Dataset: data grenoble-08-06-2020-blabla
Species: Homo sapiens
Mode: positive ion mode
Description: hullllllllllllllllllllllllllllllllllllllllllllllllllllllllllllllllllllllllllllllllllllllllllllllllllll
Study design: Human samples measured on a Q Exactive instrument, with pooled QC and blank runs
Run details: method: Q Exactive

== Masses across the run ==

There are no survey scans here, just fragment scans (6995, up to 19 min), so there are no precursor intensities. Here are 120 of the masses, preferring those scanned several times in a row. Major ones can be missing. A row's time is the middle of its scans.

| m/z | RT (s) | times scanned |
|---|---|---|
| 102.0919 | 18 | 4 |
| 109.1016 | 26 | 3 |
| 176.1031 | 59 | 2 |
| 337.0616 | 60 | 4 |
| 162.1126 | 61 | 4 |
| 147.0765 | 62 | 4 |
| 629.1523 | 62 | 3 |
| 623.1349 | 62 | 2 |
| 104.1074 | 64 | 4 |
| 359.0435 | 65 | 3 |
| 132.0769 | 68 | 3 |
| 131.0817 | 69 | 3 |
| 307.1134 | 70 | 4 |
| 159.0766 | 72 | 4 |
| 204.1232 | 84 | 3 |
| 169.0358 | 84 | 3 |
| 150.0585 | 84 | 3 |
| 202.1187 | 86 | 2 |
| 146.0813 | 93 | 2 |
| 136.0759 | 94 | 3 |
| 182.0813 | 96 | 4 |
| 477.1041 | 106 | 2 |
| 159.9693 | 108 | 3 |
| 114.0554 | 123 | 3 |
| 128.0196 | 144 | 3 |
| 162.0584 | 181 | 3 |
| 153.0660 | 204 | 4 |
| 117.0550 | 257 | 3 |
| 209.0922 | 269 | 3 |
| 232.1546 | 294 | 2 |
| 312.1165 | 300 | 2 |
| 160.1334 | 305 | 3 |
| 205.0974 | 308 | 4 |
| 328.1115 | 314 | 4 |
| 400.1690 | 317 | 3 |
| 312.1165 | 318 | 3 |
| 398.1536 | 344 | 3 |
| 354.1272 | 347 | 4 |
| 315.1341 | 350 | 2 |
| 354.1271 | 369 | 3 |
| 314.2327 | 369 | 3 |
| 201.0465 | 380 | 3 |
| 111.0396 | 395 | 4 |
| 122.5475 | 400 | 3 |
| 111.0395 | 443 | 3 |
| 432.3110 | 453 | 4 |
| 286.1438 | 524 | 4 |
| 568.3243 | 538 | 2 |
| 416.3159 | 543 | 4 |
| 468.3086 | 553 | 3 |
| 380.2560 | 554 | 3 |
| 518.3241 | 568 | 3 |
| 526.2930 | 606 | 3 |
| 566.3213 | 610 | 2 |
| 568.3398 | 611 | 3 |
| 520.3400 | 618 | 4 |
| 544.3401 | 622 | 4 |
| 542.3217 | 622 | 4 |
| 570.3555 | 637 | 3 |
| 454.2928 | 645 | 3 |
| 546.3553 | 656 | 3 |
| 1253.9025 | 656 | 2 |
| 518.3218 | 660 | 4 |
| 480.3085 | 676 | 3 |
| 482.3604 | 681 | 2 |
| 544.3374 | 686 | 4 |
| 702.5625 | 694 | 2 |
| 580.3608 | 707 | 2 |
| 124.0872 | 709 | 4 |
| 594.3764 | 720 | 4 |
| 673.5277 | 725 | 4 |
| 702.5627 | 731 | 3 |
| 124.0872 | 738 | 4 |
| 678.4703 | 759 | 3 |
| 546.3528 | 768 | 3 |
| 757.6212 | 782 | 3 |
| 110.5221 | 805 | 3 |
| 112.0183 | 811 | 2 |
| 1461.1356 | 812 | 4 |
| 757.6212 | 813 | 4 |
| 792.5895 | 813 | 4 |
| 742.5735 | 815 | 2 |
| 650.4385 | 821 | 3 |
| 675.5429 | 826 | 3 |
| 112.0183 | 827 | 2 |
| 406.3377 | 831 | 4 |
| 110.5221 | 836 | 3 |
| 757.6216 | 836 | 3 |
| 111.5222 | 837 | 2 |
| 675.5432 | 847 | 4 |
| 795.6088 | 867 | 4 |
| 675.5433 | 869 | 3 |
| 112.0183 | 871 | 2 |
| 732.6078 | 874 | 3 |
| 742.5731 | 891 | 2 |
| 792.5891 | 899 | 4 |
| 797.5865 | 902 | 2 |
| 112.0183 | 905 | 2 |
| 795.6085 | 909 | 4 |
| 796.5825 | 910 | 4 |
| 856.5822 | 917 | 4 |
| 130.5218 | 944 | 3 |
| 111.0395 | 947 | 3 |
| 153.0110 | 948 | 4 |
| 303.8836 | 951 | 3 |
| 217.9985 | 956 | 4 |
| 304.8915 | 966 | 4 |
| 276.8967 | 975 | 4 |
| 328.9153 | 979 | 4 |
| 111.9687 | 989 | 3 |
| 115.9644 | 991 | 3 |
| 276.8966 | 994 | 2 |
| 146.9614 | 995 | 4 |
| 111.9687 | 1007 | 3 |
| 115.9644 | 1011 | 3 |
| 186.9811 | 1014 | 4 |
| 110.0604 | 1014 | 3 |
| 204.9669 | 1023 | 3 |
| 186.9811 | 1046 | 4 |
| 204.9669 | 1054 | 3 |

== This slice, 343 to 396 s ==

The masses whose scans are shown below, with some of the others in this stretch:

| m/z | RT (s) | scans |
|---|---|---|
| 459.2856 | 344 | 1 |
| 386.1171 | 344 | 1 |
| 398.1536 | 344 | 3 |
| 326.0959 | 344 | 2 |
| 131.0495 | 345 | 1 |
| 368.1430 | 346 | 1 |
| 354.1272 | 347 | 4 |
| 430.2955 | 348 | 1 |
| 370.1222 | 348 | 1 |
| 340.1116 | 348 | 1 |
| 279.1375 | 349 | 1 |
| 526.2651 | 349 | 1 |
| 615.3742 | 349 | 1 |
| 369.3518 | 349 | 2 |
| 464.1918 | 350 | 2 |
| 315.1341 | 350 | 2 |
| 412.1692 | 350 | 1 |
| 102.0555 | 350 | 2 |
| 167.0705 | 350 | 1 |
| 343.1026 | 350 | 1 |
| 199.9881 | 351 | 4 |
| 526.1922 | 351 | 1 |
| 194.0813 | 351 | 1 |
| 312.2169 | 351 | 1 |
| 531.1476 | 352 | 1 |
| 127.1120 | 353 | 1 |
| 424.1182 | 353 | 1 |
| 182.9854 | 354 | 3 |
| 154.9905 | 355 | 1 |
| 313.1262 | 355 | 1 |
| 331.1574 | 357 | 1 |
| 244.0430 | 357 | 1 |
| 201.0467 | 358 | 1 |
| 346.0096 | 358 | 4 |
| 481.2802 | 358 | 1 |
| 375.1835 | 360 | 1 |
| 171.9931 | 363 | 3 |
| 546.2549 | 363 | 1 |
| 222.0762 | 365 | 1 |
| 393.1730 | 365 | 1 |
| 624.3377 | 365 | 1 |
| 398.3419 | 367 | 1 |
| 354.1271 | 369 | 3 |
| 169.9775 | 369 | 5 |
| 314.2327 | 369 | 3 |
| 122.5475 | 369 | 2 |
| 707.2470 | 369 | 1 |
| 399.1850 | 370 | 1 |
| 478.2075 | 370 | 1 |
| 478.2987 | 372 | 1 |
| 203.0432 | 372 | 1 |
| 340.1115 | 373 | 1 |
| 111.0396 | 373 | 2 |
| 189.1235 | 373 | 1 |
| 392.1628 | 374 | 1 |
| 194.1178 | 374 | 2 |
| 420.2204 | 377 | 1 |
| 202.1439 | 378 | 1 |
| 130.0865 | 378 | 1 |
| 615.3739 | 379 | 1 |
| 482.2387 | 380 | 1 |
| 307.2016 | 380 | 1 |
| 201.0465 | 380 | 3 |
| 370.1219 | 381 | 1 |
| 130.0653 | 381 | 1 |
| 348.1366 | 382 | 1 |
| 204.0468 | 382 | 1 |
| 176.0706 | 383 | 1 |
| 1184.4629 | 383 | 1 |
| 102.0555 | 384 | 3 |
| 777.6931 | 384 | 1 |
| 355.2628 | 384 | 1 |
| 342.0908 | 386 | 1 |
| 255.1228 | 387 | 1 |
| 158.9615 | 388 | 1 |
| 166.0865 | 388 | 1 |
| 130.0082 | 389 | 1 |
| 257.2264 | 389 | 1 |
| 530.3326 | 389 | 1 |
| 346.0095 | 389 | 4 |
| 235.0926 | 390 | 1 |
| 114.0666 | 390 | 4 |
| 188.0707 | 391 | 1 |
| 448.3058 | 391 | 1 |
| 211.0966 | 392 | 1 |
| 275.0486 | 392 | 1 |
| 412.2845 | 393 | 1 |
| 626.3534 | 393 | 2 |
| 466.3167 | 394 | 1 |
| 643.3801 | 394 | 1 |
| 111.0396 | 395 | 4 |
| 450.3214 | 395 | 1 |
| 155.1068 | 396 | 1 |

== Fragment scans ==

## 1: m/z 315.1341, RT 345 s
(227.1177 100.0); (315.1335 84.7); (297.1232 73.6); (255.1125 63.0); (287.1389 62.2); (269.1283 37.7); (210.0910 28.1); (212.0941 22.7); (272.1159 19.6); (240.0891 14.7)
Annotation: Ion formula C17H19N2O4+; adduct and structure open.

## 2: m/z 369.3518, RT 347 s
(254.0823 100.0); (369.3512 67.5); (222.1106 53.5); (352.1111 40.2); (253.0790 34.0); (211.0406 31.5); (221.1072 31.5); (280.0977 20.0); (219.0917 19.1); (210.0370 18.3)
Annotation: Ion formula C27H45+; adduct and structure open. A better scan would help confirm this. Much of the strong signal is not assigned to this ion.

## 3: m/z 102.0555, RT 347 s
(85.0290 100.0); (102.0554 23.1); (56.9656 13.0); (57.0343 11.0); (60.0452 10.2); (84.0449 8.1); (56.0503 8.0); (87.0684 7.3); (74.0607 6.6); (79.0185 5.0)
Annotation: Likely formula C4H7NO2 ([M+H]+, ion C4H8NO2+).
Peak formulas, by exact mass: 56.0503 C3H6N+ (CH2O2 lost) | 57.0343 C3H5O+ (CH3NO lost) | 60.0452 C2H6NO+ (C2H2O lost) | 74.0607 C3H8NO+ (CO lost) | 84.0449 C4H6NO+ (H2O lost) | 85.0290 C4H5O2+ (NH3 lost) | 102.0554 C4H8NO2+ (precursor)
Possible structures for C4H7NO2 [M+H]+ (probability): Acetoacetamide, CC(=O)CC(N)=O 0.27 | not listed 0.73

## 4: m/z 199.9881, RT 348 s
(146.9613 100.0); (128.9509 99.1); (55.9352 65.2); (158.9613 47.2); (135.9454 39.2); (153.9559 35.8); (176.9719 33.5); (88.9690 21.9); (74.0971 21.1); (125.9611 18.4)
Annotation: Likely inorganic or metal-containing ion.

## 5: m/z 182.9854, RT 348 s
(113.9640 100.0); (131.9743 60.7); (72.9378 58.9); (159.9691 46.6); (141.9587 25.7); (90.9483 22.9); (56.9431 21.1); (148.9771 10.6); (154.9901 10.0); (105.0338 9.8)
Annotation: Likely inorganic or metal-containing ion. A better scan would help confirm this.

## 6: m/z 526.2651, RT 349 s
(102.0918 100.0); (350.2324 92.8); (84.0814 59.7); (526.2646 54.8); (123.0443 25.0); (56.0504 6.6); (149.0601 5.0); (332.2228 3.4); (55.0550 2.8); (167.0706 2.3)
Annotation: Best ion formula, uncertain: C26H40NO10+. The call may need more than this one scan.
Peak formulas, by exact mass: 123.0443 C7H7O2+ | 149.0601 C9H9O2+ | 526.2646 C26H40NO10+ (precursor)

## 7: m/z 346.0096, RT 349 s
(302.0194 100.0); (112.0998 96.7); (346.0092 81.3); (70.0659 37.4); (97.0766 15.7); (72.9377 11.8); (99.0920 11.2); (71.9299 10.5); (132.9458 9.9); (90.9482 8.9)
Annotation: Reads as iron adduct ion (FeC10H14N2O8+).

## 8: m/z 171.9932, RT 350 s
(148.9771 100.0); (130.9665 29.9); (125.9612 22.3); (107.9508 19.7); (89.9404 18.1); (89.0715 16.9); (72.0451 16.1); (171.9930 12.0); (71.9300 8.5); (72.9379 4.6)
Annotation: Likely inorganic or metal-containing ion.

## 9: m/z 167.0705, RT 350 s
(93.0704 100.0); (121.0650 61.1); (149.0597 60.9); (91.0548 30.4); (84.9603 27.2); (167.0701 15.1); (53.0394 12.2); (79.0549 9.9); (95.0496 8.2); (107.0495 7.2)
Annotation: Ion formula C9H11O3+; adduct and structure open. Possibly formed in the source.
Peak formulas, by exact mass: 53.0394 C4H5+ (C5H6O3 lost) | 79.0549 C6H7+ (C3H4O3 lost) | 91.0548 C7H7+ (C2H4O3 lost) | 93.0704 C7H9+ (C2H2O3 lost) | 95.0496 C6H7O+ (C3H4O2 lost) | 107.0495 C7H7O+ (C2H4O2 lost) | 121.0650 C8H9O+ (CH2O2 lost) | 149.0597 C9H9O2+ (H2O lost) | 167.0701 C9H11O3+ (precursor)

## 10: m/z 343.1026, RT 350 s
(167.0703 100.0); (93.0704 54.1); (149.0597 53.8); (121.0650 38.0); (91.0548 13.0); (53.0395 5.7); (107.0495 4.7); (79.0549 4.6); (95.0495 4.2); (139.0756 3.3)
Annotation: Ion formula C15H19O9+; adduct and structure open.
Peak formulas, by exact mass: 53.0395 C4H5+ | 79.0549 C6H7+ | 91.0548 C7H7+ | 93.0704 C7H9+ | 95.0495 C6H7O+ | 107.0495 C7H7O+ | 121.0650 C8H9O+ | 149.0597 C9H9O2+ (C6H10O7 lost) | 167.0703 C9H11O3+ (C6H8O6 lost)

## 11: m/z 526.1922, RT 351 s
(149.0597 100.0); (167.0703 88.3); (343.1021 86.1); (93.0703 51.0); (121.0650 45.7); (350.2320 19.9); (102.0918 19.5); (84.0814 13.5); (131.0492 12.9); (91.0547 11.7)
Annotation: Likely formula C24H28O12 ([M+NH4]+, ion C24H32NO12+).
Peak formulas, by exact mass: 91.0547 C7H7+ | 93.0703 C7H9+ | 121.0650 C8H9O+ | 131.0492 C9H7O+ | 149.0597 C9H9O2+ | 167.0703 C9H11O3+
Possible structures for C24H28O12 [M+NH4]+ (probability): CC1(OC(=O)C=Cc2ccccc2)CC(O)C2(O)C=COC(OC3OC(C(=O)O)C(O)C(O)C3O)C12 (in silico) 0.20 | not listed 0.80

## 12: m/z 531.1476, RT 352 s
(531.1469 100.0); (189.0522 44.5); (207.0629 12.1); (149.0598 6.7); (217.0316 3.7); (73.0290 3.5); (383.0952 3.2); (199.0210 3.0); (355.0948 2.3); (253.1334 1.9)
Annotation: Comes out with scan 11, and together they fit one molecule, C24H28O12, as [M+NH4]+ there and [M+Na]+ here. That would make the ion C24H28NaO12+.
Peak formulas, by exact mass: 73.0290 C3H5O2+ | 149.0598 C9H9O2+ | 189.0522 C9H10NaO3+ | 207.0629 C9H12NaO4+ | 383.0952 C15H20NaO10+ (C9H8O2 lost) | 531.1469 C24H28NaO12+ (precursor)
Possible structures for C24H28O12 [M+Na]+ (probability): CC1(OC(=O)C=Cc2ccccc2)CC(O)C2(O)C=COC(OC3OC(C(=O)O)C(O)C(O)C3O)C12 (in silico) 0.15 | not listed 0.85

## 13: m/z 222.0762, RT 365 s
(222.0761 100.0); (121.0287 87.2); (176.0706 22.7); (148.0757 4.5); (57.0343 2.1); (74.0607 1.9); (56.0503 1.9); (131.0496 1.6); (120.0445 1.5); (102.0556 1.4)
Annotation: Likely formula C11H11NO4 ([M+H]+, ion C11H12NO4+).
Peak formulas, by exact mass: 121.0287 C7H5O2+ (C4H7NO2 lost) | 148.0757 C9H10NO+ (C2H2O3 lost) | 176.0706 C10H10NO2+ (CH2O2 lost) | 222.0761 C11H12NO4+ (precursor)
Possible structures for C11H11NO4 [M+H]+ (probability): Vulnibactin 2, CC1OC(c2ccccc2O)=NC1C(=O)O 0.39 | CC1(C(=O)O)COC(c2ccccc2O)=N1 0.23 | not listed 0.38

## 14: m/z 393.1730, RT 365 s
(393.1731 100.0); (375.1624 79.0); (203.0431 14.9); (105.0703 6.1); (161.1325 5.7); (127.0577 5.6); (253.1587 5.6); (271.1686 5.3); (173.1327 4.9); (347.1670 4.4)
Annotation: Low-mass fragments fit 173.1327 C13H17+, 161.1325 C12H17+, 105.0703 C8H9+.

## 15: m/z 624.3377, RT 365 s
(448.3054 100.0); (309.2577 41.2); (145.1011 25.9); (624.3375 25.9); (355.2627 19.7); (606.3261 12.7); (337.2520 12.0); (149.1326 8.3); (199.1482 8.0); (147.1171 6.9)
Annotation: Ion formula C32H50NO11+; adduct and structure open.
Peak formulas, by exact mass: 145.1011 C11H13+ | 147.1171 C11H15+ | 149.1326 C11H17+ | 199.1482 C15H19+ | 309.2577 C23H33+ | 624.3375 C32H50NO11+ (precursor)

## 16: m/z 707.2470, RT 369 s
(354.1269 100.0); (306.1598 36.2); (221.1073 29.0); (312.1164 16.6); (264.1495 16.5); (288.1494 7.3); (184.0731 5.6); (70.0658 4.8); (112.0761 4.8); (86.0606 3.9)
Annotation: Likely formula C19H19N3O2S ([2M+H]+, ion C38H39N6O4S2+). Another ion of the same compound would help confirm this.
Peak formulas, by exact mass: 70.0658 C4H8N+ | 112.0761 C6H10NO+ | 264.1495 C9H22N5O2S+ | 288.1494 C11H22N5O2S+ | 312.1164 C9H22N5O3S2+

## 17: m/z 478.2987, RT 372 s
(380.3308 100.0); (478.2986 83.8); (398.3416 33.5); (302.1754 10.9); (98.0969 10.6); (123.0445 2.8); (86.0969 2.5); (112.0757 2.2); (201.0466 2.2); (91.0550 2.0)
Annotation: Best ion formula, uncertain: C27H44NO4S+.

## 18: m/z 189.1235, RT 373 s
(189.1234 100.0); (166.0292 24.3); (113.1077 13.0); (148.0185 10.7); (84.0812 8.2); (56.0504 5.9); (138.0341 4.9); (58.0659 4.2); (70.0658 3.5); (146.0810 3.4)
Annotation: Likely formula C8H16N2O3 ([M+H]+, ion C8H17N2O3+).

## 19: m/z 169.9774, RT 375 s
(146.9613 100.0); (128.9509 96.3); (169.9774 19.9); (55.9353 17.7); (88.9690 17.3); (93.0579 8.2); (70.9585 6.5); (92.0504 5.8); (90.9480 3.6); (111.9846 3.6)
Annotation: Likely inorganic or metal-containing ion.

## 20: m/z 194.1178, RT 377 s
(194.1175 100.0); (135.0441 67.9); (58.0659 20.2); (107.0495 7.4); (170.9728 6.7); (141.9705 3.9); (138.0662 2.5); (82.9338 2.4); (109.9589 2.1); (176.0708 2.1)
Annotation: [M]+ of C11H16NO2; best candidate, uncertain: (4-carboxyphenyl)methyl-trimethylazanium, C[N+](C)(C)Cc1ccc(C(=O)O)cc1.
Peak formulas, by exact mass: 58.0659 C3H8N+ (C8H8O2 lost) | 107.0495 C7H7O+ (C4H9NO lost) | 135.0441 C8H7O2+ (C3H9N lost) | 194.1175 C11H16NO2+ (precursor)
Possible structures for C11H16NO2 [M]+ (probability): (4-carboxyphenyl)methyl-trimethylazanium, C[N+](C)(C)Cc1ccc(C(=O)O)cc1 0.56 | (3-carboxyphenyl)methyl-trimethylazanium, C[N+](C)(C)Cc1cccc(C(=O)O)c1 0.06 | not listed 0.38

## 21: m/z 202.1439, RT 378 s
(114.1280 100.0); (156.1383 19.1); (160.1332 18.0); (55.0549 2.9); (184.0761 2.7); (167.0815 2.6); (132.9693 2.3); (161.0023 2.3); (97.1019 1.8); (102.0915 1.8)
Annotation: Likely N-Acetylaminooctanoic acid, CCCCCCC(NC(C)=O)C(=O)O (C10H19NO3, [M+H]+).
Peak formulas, by exact mass: 114.1280 C7H16N+ (C3H4O3 lost) | 156.1383 C9H18NO+ (CH2O2 lost) | 160.1332 C8H18NO2+ (C2H2O lost)
Possible structures for C10H19NO3 [M+H]+ (probability): N-Acetylaminooctanoic acid, CCCCCCC(NC(C)=O)C(=O)O 0.73 | not listed 0.27

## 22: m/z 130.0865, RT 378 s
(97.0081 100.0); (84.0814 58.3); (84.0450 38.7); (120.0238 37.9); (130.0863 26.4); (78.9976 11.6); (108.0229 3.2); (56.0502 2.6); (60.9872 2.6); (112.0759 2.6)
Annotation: Ion formula C6H12NO2+; adduct and structure open. Much of the strong signal is not assigned to this ion.

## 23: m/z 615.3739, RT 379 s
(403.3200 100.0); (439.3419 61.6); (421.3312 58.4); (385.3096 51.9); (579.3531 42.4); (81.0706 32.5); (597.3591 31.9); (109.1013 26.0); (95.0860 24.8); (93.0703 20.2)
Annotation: Likely formula C32H54O11 ([M+H]+, ion C32H55O11+).
Peak formulas, by exact mass: 81.0706 C6H9+ | 93.0703 C7H9+ | 95.0860 C7H11+ | 109.1013 C8H13+ | 439.3419 C26H47O5+ (C6H8O6 lost) | 579.3531 C32H51O9+ (2 H2O lost)

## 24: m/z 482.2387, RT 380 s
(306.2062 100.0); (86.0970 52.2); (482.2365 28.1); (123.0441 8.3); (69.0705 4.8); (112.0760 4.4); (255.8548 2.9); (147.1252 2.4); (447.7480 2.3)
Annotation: Best ion formula, uncertain: C24H36NO9+.

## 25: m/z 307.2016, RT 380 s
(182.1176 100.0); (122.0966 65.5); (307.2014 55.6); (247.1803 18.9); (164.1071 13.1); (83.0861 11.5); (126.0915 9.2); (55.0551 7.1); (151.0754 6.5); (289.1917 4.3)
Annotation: Best ion formula, uncertain: C17H27N2O3+.
Peak formulas, by exact mass: 55.0551 C4H7+ | 83.0861 C6H11+ | 122.0966 C8H12N+ (C9H15NO3 lost) | 126.0915 C7H12NO+ (C10H15NO2 lost) | 151.0754 C9H11O2+ (C8H16N2O lost) | 164.1071 C10H14NO+ (C7H13NO2 lost) | 182.1176 C10H16NO2+ (C7H11NO lost) | 289.1917 C17H25N2O2+ (H2O lost) | 307.2014 C17H27N2O3+ (precursor)

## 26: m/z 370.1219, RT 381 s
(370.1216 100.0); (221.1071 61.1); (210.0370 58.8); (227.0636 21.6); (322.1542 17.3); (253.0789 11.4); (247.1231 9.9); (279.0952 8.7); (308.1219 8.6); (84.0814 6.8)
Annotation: Likely formula C19H19N3O3S ([M+H]+, ion C19H20N3O3S+).
Peak formulas, by exact mass: 84.0814 C5H10N+ | 210.0370 C13H8NS+ (C6H12N2O3 lost) | 227.0636 C13H11N2S+ (C6H9NO3 lost) | 247.1231 C17H15N2+ (C2H5NO3S lost) | 279.0952 C17H15N2S+ (C2H5NO3 lost) | 308.1219 C18H18N3S+ (CH2O3 lost) | 370.1216 C19H20N3O3S+ (precursor)
Possible structures for C19H19N3O3S [M+H]+ (probability): O=C(O)C[N+]1([O-])CCN(C2=Nc3ccccc3Sc3ccccc32)CC1 (in silico) 0.19 | not listed 0.81

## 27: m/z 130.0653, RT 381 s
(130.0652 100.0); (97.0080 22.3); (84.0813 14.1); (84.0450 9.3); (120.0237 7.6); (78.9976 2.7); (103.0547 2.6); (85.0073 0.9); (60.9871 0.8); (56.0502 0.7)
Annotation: Ion formula C9H8N+; adduct and structure open.

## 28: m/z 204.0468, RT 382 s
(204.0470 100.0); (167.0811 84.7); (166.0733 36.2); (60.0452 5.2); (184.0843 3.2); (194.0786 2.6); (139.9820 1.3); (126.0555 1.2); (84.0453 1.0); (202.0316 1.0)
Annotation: Low-mass fragments fit 60.0452 C2H6NO+.

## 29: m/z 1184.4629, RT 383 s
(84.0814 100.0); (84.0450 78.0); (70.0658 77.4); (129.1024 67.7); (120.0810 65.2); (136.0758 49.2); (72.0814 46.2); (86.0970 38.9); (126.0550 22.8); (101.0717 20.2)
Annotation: Low-mass fragments fit 136.0758 C8H10NO+, 129.1024 C6H13N2O+, 126.0550 C6H8NO2+, 120.0810 C8H10N+, 101.0717 C4H9N2O+, 86.0970 C5H12N+, 84.0814 C5H10N+, 84.0450 C4H6NO+, 72.0814 C4H10N+, 70.0658 C4H8N+. Often a marker: 136.0758 (tyrosine immonium), 120.0810 (phenylalanine immonium), 86.0970 (leucine or isoleucine immonium); isomers are possible.

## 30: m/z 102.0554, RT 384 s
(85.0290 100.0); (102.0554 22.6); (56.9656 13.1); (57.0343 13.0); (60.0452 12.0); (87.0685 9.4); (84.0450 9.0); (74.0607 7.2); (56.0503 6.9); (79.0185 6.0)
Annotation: Likely formula C4H7NO2 ([M+H]+, ion C4H8NO2+).
Peak formulas, by exact mass: 56.0503 C3H6N+ (CH2O2 lost) | 57.0343 C3H5O+ (CH3NO lost) | 60.0452 C2H6NO+ (C2H2O lost) | 74.0607 C3H8NO+ (CO lost) | 84.0450 C4H6NO+ (H2O lost) | 85.0290 C4H5O2+ (NH3 lost) | 102.0554 C4H8NO2+ (precursor)
Possible structures for C4H7NO2 [M+H]+ (probability): Acetoacetamide, CC(=O)CC(N)=O 0.27 | not listed 0.73

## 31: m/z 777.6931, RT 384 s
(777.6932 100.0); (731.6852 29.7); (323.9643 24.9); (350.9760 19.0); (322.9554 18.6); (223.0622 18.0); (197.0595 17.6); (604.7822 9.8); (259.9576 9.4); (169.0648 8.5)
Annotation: No confident match or formula.

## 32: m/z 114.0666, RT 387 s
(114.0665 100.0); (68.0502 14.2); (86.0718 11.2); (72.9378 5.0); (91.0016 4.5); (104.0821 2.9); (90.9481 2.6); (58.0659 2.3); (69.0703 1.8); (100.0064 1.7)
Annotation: Ion formula C4H8N3O+; adduct and structure open. A better scan would help confirm this.

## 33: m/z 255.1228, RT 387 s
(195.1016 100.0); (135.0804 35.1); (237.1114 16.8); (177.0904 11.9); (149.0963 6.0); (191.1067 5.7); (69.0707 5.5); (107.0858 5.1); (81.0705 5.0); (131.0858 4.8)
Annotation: Tentatively 3,4-dimethyl-5-carboxyethyl-2-furanbutanoic acid, Cc1c(CCCC(=O)O)oc(CCC(=O)O)c1C or a related isomer (C13H18O5, [M+H]+).
Peak formulas, by exact mass: 69.0707 C5H9+ (C8H10O5 lost) | 81.0705 C6H9+ (C7H10O5 lost) | 107.0858 C8H11+ (C5H8O5 lost) | 131.0858 C10H11+ (C3H8O5 lost) | 135.0804 C9H11O+ (C4H8O4 lost) | 149.0963 C10H13O+ (C3H6O4 lost) | 191.1067 C12H15O2+ (CH2O2 + H2O lost) | 195.1016 C11H15O3+ (C2H4O2 lost)
Possible structures for C13H18O5 [M+H]+ (probability): 3,4-dimethyl-5-carboxyethyl-2-furanbutanoic acid, Cc1c(CCCC(=O)O)oc(CCC(=O)O)c1C 0.33 | 4-methyl-5-carboxyethyl-2-furanpentanoic acid, Cc1cc(CCCCC(=O)O)oc1CCC(=O)O 0.19 | not listed 0.48

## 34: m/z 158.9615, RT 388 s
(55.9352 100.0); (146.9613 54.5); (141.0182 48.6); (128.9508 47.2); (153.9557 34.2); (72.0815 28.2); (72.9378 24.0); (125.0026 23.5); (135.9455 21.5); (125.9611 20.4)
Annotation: Likely salt cluster ion.

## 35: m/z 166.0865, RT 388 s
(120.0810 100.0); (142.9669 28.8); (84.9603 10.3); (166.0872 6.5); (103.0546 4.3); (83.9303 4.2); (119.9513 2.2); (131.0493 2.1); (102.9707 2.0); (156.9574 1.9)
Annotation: Ion formula C9H12NO2+; adduct and structure open. A better scan would help confirm this.
Peak formulas, by exact mass: 103.0546 C8H7+ (CH5NO2 lost) | 120.0810 C8H10N+ (CH2O2 lost) | 166.0872 C9H12NO2+ (precursor)

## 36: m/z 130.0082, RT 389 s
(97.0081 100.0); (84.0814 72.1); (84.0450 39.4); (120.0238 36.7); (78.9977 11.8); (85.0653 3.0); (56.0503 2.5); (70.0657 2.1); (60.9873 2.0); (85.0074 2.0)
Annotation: Reads as aluminium adduct ion (AlC3H5NO3+).

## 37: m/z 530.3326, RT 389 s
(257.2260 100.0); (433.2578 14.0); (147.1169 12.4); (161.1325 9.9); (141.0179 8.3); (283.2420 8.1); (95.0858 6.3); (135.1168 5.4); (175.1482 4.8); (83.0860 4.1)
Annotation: Likely formula C27H44O9 ([M+NH4]+, ion C27H48NO9+).

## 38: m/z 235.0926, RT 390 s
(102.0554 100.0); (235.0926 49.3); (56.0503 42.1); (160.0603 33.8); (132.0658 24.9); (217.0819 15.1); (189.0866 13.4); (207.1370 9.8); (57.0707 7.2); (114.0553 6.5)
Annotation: [M+H]+ of C8H14N2O6; best candidate, uncertain: Ethylenediaminetriacetic acid, O=C(O)CNCCN(CC(=O)O)CC(=O)O. Class: Carboxylic acids and derivatives.
Peak formulas, by exact mass: 56.0503 C3H6N+ (C5H9NO6 lost) | 57.0707 C4H9+ (C4H6N2O6 lost) | 102.0554 C4H8NO2+ (C4H7NO4 lost) | 114.0553 C5H8NO2+ (C3H7NO4 lost) | 132.0658 C5H10NO3+ (C3H5NO3 lost) | 160.0603 C6H10NO4+ (C2H5NO2 lost) | 217.0819 C8H13N2O5+ (H2O lost) | 235.0926 C8H15N2O6+ (precursor)
Possible structures for C8H14N2O6 [M+H]+ (probability): Ethylenediaminetriacetic acid, O=C(O)CNCCN(CC(=O)O)CC(=O)O 0.69 | not listed 0.31

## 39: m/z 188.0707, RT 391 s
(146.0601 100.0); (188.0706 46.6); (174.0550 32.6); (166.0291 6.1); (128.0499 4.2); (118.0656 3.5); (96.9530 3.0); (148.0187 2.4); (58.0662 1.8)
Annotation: Ion formula C11H10NO2+; adduct and structure open.
Peak formulas, by exact mass: 128.0499 C9H6N+ (C2H4O2 lost) | 146.0601 C9H8NO+ (C2H2O lost) | 174.0550 C10H8NO2+ (CH2 lost) | 188.0706 C11H10NO2+ (precursor)

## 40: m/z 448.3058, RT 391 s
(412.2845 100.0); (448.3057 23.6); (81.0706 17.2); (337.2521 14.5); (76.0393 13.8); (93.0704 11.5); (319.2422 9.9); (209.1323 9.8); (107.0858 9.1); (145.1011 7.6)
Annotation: Ion formula C26H42NO5+; adduct and structure open.

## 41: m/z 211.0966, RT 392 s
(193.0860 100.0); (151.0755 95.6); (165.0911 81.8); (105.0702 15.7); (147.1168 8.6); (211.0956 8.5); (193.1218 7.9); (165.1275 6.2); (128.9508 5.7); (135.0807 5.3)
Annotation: Likely formula C11H14O4 ([M+H]+, ion C11H15O4+). Class: Phenylpropanoic acids.
Peak formulas, by exact mass: 105.0702 C8H9+ (C3H6O4 lost) | 135.0807 C9H11O+ (C2H4O3 lost) | 151.0755 C9H11O2+ (C2H4O2 lost) | 165.0911 C10H13O2+ (CH2O2 lost) | 193.0860 C11H13O3+ (H2O lost) | 211.0956 C11H15O4+ (precursor)
Possible structures for C11H14O4 [M+H]+ (probability): 3-(3,5-dimethoxyphenyl)propanoic acid, COc1cc(CCC(=O)O)cc(OC)c1 0.38 | not listed 0.62

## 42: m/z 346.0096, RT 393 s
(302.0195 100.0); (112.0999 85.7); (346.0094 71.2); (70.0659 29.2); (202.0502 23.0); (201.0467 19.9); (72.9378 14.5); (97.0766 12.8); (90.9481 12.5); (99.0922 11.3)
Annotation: Reads as iron adduct ion (FeC10H14N2O8+).

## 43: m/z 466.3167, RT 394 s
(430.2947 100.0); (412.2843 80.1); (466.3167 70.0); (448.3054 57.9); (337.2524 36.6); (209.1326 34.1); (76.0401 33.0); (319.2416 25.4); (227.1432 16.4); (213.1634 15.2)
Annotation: Level 2: glycocholic acid | C26H43NO6 | [M+H]+ | CC(CCC(=O)NCC(=O)O)C1CCC2C3C(O)CC4CC(O)CCC4(C)C3CC(O)C12C.
Peak formulas, by exact mass: 76.0401 C2H6NO2+ | 209.1326 C16H17+ | 227.1432 C16H19O+ | 412.2843 C23H40O6+• | 466.3167 C26H44NO6+ (precursor)

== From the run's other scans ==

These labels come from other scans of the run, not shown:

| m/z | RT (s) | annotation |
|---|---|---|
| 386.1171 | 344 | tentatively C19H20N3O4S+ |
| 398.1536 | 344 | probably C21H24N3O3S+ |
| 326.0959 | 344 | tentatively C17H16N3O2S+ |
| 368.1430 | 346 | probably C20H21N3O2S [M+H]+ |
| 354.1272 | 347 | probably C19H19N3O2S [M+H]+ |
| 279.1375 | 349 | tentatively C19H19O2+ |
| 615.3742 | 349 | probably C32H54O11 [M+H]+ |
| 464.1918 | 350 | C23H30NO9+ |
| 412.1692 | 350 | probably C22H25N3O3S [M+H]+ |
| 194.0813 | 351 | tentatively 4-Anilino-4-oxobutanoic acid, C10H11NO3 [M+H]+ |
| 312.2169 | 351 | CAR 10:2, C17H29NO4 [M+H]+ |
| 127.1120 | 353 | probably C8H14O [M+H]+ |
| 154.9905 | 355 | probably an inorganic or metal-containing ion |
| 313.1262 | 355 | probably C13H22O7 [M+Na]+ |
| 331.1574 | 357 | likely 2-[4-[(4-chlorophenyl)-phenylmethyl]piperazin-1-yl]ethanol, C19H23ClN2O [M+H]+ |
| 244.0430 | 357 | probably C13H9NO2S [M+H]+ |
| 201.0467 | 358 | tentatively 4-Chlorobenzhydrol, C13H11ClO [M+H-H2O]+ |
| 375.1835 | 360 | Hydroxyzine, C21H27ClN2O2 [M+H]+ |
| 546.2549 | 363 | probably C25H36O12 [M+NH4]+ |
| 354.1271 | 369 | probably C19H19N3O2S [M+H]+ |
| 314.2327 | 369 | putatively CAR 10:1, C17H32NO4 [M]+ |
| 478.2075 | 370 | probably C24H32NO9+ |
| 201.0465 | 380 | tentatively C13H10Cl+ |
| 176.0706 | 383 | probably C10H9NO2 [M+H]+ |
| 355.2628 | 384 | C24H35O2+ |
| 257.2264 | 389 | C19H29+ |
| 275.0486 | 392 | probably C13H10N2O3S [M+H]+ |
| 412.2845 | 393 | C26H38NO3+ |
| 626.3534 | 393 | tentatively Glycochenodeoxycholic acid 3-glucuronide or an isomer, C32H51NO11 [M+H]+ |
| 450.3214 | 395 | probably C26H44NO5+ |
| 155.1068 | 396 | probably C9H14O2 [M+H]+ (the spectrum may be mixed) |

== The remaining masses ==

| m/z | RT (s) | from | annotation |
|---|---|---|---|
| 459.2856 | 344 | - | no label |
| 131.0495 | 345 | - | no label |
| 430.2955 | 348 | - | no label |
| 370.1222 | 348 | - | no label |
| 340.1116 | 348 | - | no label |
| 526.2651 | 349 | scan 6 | tentatively C26H40NO10+ |
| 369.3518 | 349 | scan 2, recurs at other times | probably C27H45+ (the spectrum may be mixed) (perhaps background, or a peak's tail) |
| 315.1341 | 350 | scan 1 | probably C17H19N2O4+ |
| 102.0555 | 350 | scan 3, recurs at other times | probably C4H7NO2 [M+H]+ (perhaps background, or a peak's tail) |
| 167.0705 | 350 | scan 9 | C9H11O3+ |
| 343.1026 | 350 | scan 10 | C15H19O9+ |
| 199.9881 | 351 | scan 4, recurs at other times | probably an inorganic or metal-containing ion (perhaps background, or a peak's tail) |
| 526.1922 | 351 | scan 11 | probably C24H28O12 [M+NH4]+ |
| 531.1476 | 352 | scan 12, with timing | probably [M+Na]+ of the molecule that gives 526.1922 (C24H28O12) |
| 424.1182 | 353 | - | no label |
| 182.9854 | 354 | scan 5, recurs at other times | probably an inorganic or metal-containing ion (perhaps background, or a peak's tail) |
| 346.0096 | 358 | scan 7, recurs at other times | probably an iron adduct ion (perhaps background, or a peak's tail) |
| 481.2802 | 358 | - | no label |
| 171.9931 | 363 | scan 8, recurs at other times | probably an inorganic or metal-containing ion (perhaps background, or a peak's tail) |
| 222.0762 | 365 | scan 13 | probably C11H11NO4 [M+H]+ |
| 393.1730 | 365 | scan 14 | no label |
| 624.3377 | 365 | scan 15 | C32H50NO11+ |
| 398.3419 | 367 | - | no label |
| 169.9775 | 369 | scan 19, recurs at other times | probably an inorganic or metal-containing ion (perhaps background, or a peak's tail) |
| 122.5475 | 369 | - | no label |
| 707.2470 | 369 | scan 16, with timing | probably [2M+H]+ of the molecule that gives 354.1271 (C19H19N3O2S) |
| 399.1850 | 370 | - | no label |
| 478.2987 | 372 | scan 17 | tentatively C27H44NO4S+ |
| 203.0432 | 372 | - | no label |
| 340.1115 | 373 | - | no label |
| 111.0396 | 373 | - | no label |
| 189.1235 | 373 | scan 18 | probably C8H16N2O3 [M+H]+ |
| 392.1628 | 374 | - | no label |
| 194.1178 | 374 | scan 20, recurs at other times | tentatively (4-carboxyphenyl)methyl-trimethylazanium, C11H16NO2 [M]+, usually a lab contaminant (perhaps background, or a peak's tail) |
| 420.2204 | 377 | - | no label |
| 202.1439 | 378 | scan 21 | likely N-Acetylaminooctanoic acid, C10H19NO3 [M+H]+ |
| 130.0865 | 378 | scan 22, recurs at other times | probably C6H12NO2+ (the spectrum may be mixed) (perhaps background, or a peak's tail) |
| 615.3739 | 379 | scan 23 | probably C32H54O11 [M+H]+ |
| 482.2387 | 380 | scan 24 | tentatively C24H36NO9+ |
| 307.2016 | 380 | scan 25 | tentatively C17H27N2O3+ |
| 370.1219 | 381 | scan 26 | probably C19H19N3O3S [M+H]+ |
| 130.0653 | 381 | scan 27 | probably C9H8N+ |
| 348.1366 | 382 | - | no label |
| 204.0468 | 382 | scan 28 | no label |
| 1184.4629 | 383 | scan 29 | no label |
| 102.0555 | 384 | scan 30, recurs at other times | probably C4H7NO2 [M+H]+ (perhaps background, or a peak's tail) |
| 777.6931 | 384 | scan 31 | no label |
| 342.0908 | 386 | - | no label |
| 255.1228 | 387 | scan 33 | tentatively 3,4-dimethyl-5-carboxyethyl-2-furanbutanoic acid or an isomer, C13H18O5 [M+H]+ |
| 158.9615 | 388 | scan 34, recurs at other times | probably a salt cluster ion (perhaps background, or a peak's tail) |
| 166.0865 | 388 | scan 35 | probably C9H12NO2+ |
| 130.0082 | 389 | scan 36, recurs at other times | probably an aluminium adduct ion (perhaps background, or a peak's tail) |
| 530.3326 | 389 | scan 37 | probably C27H44O9 [M+NH4]+ |
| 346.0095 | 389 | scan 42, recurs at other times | probably an iron adduct ion (perhaps background, or a peak's tail) |
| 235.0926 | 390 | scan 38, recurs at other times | tentatively Ethylenediaminetriacetic acid, C8H14N2O6 [M+H]+ (perhaps background, or a peak's tail) |
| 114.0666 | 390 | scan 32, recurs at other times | probably C4H8N3O+ (perhaps background, or a peak's tail) |
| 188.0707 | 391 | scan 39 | C11H10NO2+ |
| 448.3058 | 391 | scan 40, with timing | probably [M+H-H2O]+ of the molecule that gives 466.3167 (putatively glycocholic acid) |
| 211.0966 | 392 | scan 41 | probably C11H14O4 [M+H]+ |
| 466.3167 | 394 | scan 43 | putatively glycocholic acid, C26H43NO6 [M+H]+ |
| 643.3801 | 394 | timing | probably [M+NH4]+ of the molecule that gives 626.3534 (tentatively Glycochenodeoxycholic acid 3-glucuronide or an isomer) |
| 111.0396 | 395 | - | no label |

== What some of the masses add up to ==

- At 351 s, 2 masses probably come from one molecule, C24H28O12: 526.1922 [M+NH4]+ and 531.1476 [M+Na]+.
- At 369 s, 2 masses probably come from one molecule, C19H19N3O2S: 354.1271 [M+H]+ and 707.2470 [2M+H]+.
- At 393 s, 2 masses probably come from one molecule, tentatively Glycochenodeoxycholic acid 3-glucuronide or an isomer (C32H51NO11): 626.3534 [M+H]+ and 643.3801 [M+NH4]+.
- At 394 s, 2 masses probably come from one molecule, putatively glycocholic acid (C26H43NO6): 466.3167 [M+H]+ and 448.3058 [M+H-H2O]+.